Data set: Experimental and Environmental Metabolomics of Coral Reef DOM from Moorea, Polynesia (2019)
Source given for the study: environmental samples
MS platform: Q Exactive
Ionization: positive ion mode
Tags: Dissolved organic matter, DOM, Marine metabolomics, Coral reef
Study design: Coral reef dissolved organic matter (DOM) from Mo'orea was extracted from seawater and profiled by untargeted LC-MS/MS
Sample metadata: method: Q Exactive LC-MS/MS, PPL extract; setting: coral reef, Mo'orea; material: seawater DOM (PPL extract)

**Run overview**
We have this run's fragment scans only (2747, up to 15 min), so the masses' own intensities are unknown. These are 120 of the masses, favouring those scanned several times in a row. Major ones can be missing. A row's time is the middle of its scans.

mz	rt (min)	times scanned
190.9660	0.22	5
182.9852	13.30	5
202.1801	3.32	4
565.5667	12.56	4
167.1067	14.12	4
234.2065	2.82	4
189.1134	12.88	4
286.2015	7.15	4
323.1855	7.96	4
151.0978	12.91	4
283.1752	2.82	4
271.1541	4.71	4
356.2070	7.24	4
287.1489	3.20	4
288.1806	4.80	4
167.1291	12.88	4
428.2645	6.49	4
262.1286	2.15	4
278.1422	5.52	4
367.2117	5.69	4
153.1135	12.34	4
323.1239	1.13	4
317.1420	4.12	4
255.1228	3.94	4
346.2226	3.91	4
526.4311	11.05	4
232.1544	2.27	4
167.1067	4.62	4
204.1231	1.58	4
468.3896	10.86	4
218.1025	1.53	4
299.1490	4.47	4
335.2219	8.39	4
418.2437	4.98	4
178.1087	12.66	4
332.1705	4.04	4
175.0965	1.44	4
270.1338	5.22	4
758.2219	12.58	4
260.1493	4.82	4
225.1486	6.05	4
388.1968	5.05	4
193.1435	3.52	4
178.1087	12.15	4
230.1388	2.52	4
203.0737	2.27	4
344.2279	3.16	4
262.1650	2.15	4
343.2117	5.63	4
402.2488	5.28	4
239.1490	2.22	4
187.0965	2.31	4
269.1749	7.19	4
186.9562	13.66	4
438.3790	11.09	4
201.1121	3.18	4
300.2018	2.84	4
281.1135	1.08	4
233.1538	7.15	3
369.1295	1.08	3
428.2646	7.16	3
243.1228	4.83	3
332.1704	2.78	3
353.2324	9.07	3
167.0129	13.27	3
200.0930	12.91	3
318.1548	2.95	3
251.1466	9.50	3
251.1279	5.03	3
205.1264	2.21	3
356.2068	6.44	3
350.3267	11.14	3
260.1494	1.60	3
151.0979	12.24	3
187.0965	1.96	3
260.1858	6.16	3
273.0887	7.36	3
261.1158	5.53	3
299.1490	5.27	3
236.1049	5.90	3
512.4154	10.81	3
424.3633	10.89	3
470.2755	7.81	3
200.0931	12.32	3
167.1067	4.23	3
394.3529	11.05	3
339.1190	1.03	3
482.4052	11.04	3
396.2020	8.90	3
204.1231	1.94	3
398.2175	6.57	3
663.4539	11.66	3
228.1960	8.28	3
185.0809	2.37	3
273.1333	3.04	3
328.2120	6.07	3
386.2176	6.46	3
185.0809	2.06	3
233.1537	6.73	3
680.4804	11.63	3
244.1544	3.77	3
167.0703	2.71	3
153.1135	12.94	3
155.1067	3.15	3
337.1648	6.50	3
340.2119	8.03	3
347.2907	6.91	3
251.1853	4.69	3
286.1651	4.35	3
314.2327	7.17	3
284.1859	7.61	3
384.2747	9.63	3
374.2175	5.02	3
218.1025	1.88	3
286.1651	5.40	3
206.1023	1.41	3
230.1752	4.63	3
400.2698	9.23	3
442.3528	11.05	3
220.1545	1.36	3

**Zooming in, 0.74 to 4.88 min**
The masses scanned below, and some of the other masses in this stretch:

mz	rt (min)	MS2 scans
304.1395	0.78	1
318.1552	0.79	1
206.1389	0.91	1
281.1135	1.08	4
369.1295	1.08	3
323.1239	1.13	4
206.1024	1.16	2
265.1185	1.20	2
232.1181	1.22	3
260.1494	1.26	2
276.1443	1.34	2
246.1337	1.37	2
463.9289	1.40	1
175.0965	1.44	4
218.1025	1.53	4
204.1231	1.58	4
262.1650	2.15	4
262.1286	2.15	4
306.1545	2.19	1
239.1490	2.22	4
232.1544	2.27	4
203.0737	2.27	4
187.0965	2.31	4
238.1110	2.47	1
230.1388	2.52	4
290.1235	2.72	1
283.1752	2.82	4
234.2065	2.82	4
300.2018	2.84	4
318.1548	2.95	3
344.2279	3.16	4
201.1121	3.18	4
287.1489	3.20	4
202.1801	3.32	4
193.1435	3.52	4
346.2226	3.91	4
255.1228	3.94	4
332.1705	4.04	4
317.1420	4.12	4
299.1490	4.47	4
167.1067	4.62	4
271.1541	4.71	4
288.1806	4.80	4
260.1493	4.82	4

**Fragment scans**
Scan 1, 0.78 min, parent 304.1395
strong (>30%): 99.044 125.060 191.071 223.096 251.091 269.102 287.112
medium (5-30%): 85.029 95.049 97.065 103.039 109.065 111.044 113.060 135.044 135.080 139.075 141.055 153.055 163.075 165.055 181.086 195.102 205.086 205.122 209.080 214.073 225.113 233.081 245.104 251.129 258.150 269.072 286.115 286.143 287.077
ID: Tentative composition C13H22NO7+.
Fragment ions: 85.029 C4H5O2+ | 95.049 C6H7O+ | 97.065 C6H9O+ | 99.044 C5H7O2+ | 103.039 C4H7O3+ | 109.065 C7H9O+ | 111.044 C6H7O2+ | 113.060 C6H9O2+ | 125.060 C7H9O2+ | 135.044 C8H7O2+ | 139.075 C8H11O2+ | 141.055 C7H9O3+ | 153.055 C8H9O3+ | 163.075 C10H11O2+ | 165.055 C9H9O3+ | 181.086 C10H13O3+ | 191.071 C11H11O3+ | 195.102 C11H15O3+ | 205.086 C12H13O3+ | 209.080 C11H13O4+ | 223.096 C12H15O4+ | 233.081 C13H13O4+ | 251.091 C13H15O5+ (2 H2O + NH3 lost) | 269.102 C13H17O6+ (H2O + NH3 lost) | 287.112 C13H19O7+ (NH3 lost)

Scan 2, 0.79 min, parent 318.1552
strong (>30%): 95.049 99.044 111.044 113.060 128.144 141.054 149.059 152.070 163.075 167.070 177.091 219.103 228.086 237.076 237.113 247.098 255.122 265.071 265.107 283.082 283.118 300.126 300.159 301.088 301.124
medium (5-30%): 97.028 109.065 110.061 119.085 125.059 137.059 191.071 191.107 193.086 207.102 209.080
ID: Losses from the precursor: H2O + NH3 to 283.118. By mass alone: 141.054 C7H9O3+, 128.144 C8H18N+, 125.059 C7H9O2+, 119.085 C9H11+, 113.060 C6H9O2+, 111.044 C6H7O2+, 109.065 C7H9O+, 99.044 C5H7O2+, 97.028 C5H5O2+, 95.049 C6H7O+. No confident formula. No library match.

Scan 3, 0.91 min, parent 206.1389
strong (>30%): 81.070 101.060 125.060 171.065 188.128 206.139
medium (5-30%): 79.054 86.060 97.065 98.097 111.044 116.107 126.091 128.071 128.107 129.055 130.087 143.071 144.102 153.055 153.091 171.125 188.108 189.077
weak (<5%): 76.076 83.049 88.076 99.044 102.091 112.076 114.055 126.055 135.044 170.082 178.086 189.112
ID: Ion C9H20NO4+, likely [M+H]+ of C9H19NO4; structure open. A better scan would help confirm this.
Candidates for C9H19NO4 [M+H]+, with the chance of each: CC(C)CC(NC(C)C(O)O)C(=O)O: 0.13 | Dexpanthenol, CC(C)(CO)C(O)C(=O)NCCCO: 0.09 | CCC(C)C(NC(C)C(O)O)C(=O)O: 0.06 | something else: 0.72
Fragment ions: 76.076 C3H10NO+ | 79.054 C6H7+ | 81.070 C6H9+ | 83.049 C5H7O+ | 86.060 C4H8NO+ | 88.076 C4H10NO+ | 97.065 C6H9O+ | 98.097 C6H12N+ | 101.060 C5H9O2+ | 111.044 C6H7O2+ | 116.107 C6H14NO+ (C3H6O3 lost) | 125.060 C7H9O2+ | 126.091 C7H12NO+ | 128.071 C6H10NO2+ | 128.107 C7H14NO+ (C2H6O3 lost) | 129.055 C6H9O3+ | 130.087 C6H12NO2+ (C3H8O2 lost) | 143.071 C7H11O3+ | 144.102 C7H14NO2+ (C2H6O2 lost) | 153.091 C9H13O2+ (2 H2O + NH3 lost) | 188.128 C9H18NO3+ (H2O lost) | 189.112 C9H17O4+ (NH3 lost) | 206.139 precursor

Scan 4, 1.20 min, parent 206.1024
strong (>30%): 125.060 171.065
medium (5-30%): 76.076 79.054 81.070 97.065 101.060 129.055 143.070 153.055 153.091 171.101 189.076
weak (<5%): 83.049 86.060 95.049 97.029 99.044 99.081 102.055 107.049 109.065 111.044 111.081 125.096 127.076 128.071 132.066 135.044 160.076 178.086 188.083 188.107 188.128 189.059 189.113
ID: Ion C8H16NO5+, likely [M+NH4]+ of C8H12O5; structure open.
Fragment ions: 79.054 C6H7+ | 81.070 C6H9+ | 97.065 C6H9O+ | 101.060 C5H9O2+ | 111.044 C6H7O2+ | 125.060 C7H9O2+ | 129.055 C6H9O3+ (C2H7NO2 lost) | 135.044 C8H7O2+ | 143.070 C7H11O3+ (CH5NO2 lost) | 153.055 C8H9O3+ (2 H2O + NH3 lost) | 171.065 C8H11O4+ (H2O + NH3 lost) | 189.076 C8H13O5+ (NH3 lost)

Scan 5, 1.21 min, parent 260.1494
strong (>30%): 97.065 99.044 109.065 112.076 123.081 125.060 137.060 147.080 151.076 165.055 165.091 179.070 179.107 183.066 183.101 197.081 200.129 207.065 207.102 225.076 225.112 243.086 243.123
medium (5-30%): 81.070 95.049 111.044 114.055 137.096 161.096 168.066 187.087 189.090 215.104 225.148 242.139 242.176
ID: The ion is C12H22NO5+.
Fragment ions: 81.070 C6H9+ | 95.049 C6H7O+ | 97.065 C6H9O+ | 99.044 C5H7O2+ | 109.065 C7H9O+ | 111.044 C6H7O2+ | 125.060 C7H9O2+ | 137.060 C8H9O2+ | 137.096 C9H13O+ | 147.080 C10H11O+ | 151.076 C9H11O2+ | 161.096 C11H13O+ | 165.055 C9H9O3+ | 165.091 C10H13O2+ | 179.070 C10H11O3+ | 179.107 C11H15O2+ | 183.066 C9H11O4+ | 183.101 C10H15O3+ (C2H7NO2 lost) | 189.090 C12H13O2+ | 197.081 C10H13O4+ | 200.129 C10H18NO3+ (C2H4O2 lost) | 207.102 C12H15O3+ (2 H2O + NH3 lost) | 225.112 C12H17O4+ (H2O + NH3 lost) | 242.139 C12H20NO4+ (H2O lost) | 243.123 C12H19O5+ (NH3 lost)

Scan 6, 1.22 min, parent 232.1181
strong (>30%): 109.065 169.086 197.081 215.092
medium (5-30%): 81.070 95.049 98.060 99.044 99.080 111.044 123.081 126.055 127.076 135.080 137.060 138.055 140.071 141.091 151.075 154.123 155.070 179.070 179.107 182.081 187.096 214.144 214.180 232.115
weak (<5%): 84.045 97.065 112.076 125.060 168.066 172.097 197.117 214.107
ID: The ion is C10H18NO5+.
Fragment ions: 81.070 C6H9+ | 95.049 C6H7O+ | 97.065 C6H9O+ | 99.044 C5H7O2+ | 99.080 C6H11O+ | 109.065 C7H9O+ | 111.044 C6H7O2+ | 125.060 C7H9O2+ | 127.076 C7H11O2+ | 137.060 C8H9O2+ | 141.091 C8H13O2+ (C2H5NO3 lost) | 151.075 C9H11O2+ | 154.123 C9H16NO+ (CH2O4 lost) | 155.070 C8H11O3+ (C2H7NO2 lost) | 168.066 C8H10NO3+ | 169.086 C9H13O3+ (CH5NO2 lost) | 172.097 C8H14NO3+ (C2H4O2 lost) | 179.070 C10H11O3+ (2 H2O + NH3 lost) | 182.081 C9H12NO3+ | 187.096 C9H15O4+ (CH3NO lost) | 197.081 C10H13O4+ (H2O + NH3 lost) | 214.107 C10H16NO4+ (H2O lost) | 215.092 C10H15O5+ (NH3 lost)

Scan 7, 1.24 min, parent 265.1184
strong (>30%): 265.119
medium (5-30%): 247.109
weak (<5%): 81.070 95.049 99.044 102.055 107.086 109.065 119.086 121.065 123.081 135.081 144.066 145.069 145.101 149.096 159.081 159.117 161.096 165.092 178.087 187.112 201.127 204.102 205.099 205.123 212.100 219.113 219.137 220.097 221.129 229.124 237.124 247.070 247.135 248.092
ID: The ion is C13H17N2O4+.
Fragment ions: 81.070 C6H9+ | 95.049 C6H7O+ | 99.044 C5H7O2+ | 102.055 C4H8NO2+ | 107.086 C8H11+ | 109.065 C7H9O+ | 119.086 C9H11+ | 121.065 C8H9O+ | 144.066 C6H10NO3+ | 145.101 C11H13+ | 159.081 C11H11O+ | 159.117 C12H15+ | 161.096 C11H13O+ | 165.092 C10H13O2+ | 178.087 C10H12NO2+ (C3H5NO2 lost) | 204.102 C12H14NO2+ (CH3NO2 lost) | 219.113 C12H15N2O2+ (CH2O2 lost) | 220.097 C12H14NO3+ (CH3NO lost) | 221.129 C12H17N2O2+ (CO2 lost) | 237.124 C12H17N2O3+ (CO lost) | 247.109 C13H15N2O3+ (H2O lost) | 248.092 C13H14NO4+ (NH3 lost) | 265.119 precursor

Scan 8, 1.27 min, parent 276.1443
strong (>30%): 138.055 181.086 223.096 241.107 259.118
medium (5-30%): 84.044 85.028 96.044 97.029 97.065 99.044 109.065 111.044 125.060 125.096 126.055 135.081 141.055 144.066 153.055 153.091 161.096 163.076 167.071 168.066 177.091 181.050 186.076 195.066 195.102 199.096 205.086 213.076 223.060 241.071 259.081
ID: The ion is C12H22NO6+.
Fragment ions: 85.028 C4H5O2+ | 97.029 C5H5O2+ | 97.065 C6H9O+ | 99.044 C5H7O2+ | 109.065 C7H9O+ | 111.044 C6H7O2+ | 125.060 C7H9O2+ | 125.096 C8H13O+ | 141.055 C7H9O3+ | 153.091 C9H13O2+ | 161.096 C11H13O+ | 163.076 C10H11O2+ | 167.071 C9H11O3+ | 177.091 C11H13O2+ | 181.050 C9H9O4+ | 181.086 C10H13O3+ | 186.076 C8H12NO4+ (C4H10O2 lost) | 195.066 C10H11O4+ | 195.102 C11H15O3+ | 199.096 C10H15O4+ (C2H7NO2 lost) | 205.086 C12H13O3+ | 213.076 C10H13O5+ | 223.096 C12H15O4+ (2 H2O + NH3 lost) | 241.107 C12H17O5+ (H2O + NH3 lost) | 259.118 C12H19O6+ (NH3 lost)

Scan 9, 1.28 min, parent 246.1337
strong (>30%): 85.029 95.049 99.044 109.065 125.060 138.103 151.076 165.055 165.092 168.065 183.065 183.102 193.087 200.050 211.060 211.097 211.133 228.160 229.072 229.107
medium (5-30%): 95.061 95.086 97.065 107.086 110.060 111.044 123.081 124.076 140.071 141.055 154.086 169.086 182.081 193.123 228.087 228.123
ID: The ion is C11H20NO5+.
Fragment ions: 85.029 C4H5O2+ | 95.049 C6H7O+ | 95.086 C7H11+ | 97.065 C6H9O+ | 99.044 C5H7O2+ | 107.086 C8H11+ | 109.065 C7H9O+ | 111.044 C6H7O2+ | 125.060 C7H9O2+ | 141.055 C7H9O3+ | 151.076 C9H11O2+ | 154.086 C8H12NO2+ (C3H8O3 lost) | 165.055 C9H9O3+ | 165.092 C10H13O2+ | 168.065 C8H10NO3+ | 169.086 C9H13O3+ (C2H7NO2 lost) | 182.081 C9H12NO3+ | 183.065 C9H11O4+ | 183.102 C10H15O3+ (CH5NO2 lost) | 193.087 C11H13O3+ (2 H2O + NH3 lost) | 211.097 C11H15O4+ (H2O + NH3 lost) | 228.123 C11H18NO4+ (H2O lost) | 229.107 C11H17O5+ (NH3 lost)

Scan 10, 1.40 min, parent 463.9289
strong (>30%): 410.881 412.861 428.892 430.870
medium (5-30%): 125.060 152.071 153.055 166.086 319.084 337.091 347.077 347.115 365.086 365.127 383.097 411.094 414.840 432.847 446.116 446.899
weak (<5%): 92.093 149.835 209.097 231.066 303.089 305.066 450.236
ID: Reads as inorganic or metal-containing ion.

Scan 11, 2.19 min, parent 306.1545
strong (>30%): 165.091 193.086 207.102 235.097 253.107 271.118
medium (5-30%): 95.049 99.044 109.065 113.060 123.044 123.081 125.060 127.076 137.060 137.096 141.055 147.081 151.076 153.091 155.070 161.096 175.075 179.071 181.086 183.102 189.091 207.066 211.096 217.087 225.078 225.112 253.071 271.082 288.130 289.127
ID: Ion C13H24NO7+, likely [M+NH4]+ of C13H20O7; structure open.
Fragment ions: 95.049 C6H7O+ | 99.044 C5H7O2+ | 109.065 C7H9O+ | 113.060 C6H9O2+ | 123.044 C7H7O2+ | 125.060 C7H9O2+ | 127.076 C7H11O2+ | 137.060 C8H9O2+ | 137.096 C9H13O+ | 141.055 C7H9O3+ | 147.081 C10H11O+ | 151.076 C9H11O2+ | 153.091 C9H13O2+ | 155.070 C8H11O3+ | 161.096 C11H13O+ | 165.091 C10H13O2+ | 175.075 C11H11O2+ | 179.071 C10H11O3+ | 181.086 C10H13O3+ | 183.102 C10H15O3+ | 189.091 C12H13O2+ | 193.086 C11H13O3+ | 207.066 C11H11O4+ | 207.102 C12H15O3+ | 211.096 C11H15O4+ | 217.087 C13H13O3+ | 225.112 C12H17O4+ | 235.097 C13H15O4+ | 253.107 C13H17O5+ (2 H2O + NH3 lost) | 271.118 C13H19O6+ (H2O + NH3 lost)

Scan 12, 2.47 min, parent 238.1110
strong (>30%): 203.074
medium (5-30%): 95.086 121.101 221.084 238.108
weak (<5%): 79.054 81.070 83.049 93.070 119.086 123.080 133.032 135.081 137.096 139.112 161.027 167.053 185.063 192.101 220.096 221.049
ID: Ion C9H20NO4S+, likely [M+NH4]+ of C9H16O4S; structure open.
Fragment ions: 81.070 C6H9+ | 95.086 C7H11+ | 203.074 C9H15O3S+ (H2O + NH3 lost) | 221.084 C9H17O4S+ (NH3 lost) | 238.108 precursor

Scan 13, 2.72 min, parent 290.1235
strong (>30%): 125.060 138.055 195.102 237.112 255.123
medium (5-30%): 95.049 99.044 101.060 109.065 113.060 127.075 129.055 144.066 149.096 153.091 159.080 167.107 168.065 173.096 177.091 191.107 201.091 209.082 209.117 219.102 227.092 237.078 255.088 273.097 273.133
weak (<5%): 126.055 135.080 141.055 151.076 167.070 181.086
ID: The ion is C12H20NO7+. A better scan would help confirm this.

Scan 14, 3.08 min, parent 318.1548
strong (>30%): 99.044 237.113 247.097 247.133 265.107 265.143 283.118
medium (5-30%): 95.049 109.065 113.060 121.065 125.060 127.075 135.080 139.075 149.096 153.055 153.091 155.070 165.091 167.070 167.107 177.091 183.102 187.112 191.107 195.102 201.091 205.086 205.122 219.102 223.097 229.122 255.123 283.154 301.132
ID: Ion C14H24NO7+, likely [M+NH4]+ of C14H20O7; structure open.
Fragment ions: 95.049 C6H7O+ | 99.044 C5H7O2+ | 109.065 C7H9O+ | 113.060 C6H9O2+ | 121.065 C8H9O+ | 125.060 C7H9O2+ | 127.075 C7H11O2+ | 139.075 C8H11O2+ | 153.055 C8H9O3+ | 153.091 C9H13O2+ | 155.070 C8H11O3+ | 165.091 C10H13O2+ | 167.070 C9H11O3+ | 167.107 C10H15O2+ | 177.091 C11H13O2+ | 183.102 C10H15O3+ | 187.112 C13H15O+ | 191.107 C12H15O2+ | 195.102 C11H15O3+ | 201.091 C13H13O2+ | 205.086 C12H13O3+ | 205.122 C13H17O2+ | 219.102 C13H15O3+ | 223.097 C12H15O4+ | 237.113 C13H17O4+ | 247.097 C14H15O4+ | 255.123 C13H19O5+ (CH5NO2 lost) | 265.107 C14H17O5+ (2 H2O + NH3 lost) | 283.118 C14H19O6+ (H2O + NH3 lost)

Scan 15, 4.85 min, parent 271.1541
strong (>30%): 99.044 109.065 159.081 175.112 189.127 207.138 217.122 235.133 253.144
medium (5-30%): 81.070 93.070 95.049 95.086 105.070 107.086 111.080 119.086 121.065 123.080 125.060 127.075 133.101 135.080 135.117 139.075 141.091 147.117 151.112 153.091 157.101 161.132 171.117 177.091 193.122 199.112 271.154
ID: The ion is C14H23O5+.
Fragment ions: 81.070 C6H9+ | 93.070 C7H9+ | 95.049 C6H7O+ | 95.086 C7H11+ | 99.044 C5H7O2+ | 105.070 C8H9+ | 107.086 C8H11+ | 109.065 C7H9O+ | 111.080 C7H11O+ | 119.086 C9H11+ | 121.065 C8H9O+ | 125.060 C7H9O2+ | 127.075 C7H11O2+ | 135.117 C10H15+ | 139.075 C8H11O2+ | 141.091 C8H13O2+ | 147.117 C11H15+ | 151.112 C10H15O+ | 153.091 C9H13O2+ | 157.101 C12H13+ | 159.081 C11H11O+ | 161.132 C12H17+ | 171.117 C13H15+ | 175.112 C12H15O+ | 177.091 C11H13O2+ | 189.127 C13H17O+ | 193.122 C12H17O2+ (C2H6O3 lost) | 199.112 C14H15O+ | 207.138 C13H19O2+ (CH2O2 + H2O lost) | 217.122 C14H17O2+ (3 H2O lost) | 235.133 C14H19O3+ (2 H2O lost) | 253.144 C14H21O4+ (H2O lost) | 271.154 precursor

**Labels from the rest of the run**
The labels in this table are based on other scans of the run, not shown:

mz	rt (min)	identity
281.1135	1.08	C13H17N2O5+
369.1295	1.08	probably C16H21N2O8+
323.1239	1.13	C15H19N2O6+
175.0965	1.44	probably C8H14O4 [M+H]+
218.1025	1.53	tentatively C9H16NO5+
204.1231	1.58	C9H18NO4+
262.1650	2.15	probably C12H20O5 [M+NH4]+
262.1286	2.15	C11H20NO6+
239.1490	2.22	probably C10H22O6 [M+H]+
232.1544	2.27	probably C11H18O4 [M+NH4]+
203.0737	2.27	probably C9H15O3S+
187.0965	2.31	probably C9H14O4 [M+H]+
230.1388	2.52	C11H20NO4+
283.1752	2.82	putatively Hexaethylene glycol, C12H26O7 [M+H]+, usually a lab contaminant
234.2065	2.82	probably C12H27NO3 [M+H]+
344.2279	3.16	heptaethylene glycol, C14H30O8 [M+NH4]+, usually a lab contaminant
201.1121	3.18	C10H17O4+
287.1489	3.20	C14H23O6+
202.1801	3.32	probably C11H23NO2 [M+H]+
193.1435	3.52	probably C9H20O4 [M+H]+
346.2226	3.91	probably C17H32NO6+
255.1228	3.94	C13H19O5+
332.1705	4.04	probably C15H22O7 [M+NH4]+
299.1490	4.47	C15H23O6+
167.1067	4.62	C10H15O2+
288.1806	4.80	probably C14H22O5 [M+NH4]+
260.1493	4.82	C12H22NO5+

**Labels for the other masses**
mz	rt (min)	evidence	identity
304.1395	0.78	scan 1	tentatively C13H22NO7+
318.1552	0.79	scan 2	unlabelled
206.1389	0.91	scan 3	probably C9H19NO4 [M+H]+
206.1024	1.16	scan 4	probably C8H12O5 [M+NH4]+
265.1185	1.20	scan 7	C13H17N2O4+
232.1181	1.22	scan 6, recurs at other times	C10H18NO5+ (perhaps background, or a peak's tail)
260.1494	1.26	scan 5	C12H22NO5+
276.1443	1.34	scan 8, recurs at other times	C12H22NO6+ (perhaps background, or a peak's tail)
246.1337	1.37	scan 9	C11H20NO5+
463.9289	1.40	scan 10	probably an inorganic or metal-containing ion
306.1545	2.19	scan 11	probably C13H20O7 [M+NH4]+
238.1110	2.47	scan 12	probably C9H16O4S [M+NH4]+
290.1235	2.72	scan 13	probably C12H20NO7+
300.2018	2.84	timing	probably [M+NH4]+ of the molecule that gives 283.1752 (putatively Hexaethylene glycol), usually a lab contaminant
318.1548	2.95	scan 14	probably C14H20O7 [M+NH4]+
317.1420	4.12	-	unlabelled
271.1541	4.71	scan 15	C14H23O5+

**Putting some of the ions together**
- At 2.82 min, 2 masses probably come from one molecule, putatively Hexaethylene glycol (C12H26O7), usually a lab contaminant: 283.1752 [M+H]+ and 300.2018 [M+NH4]+.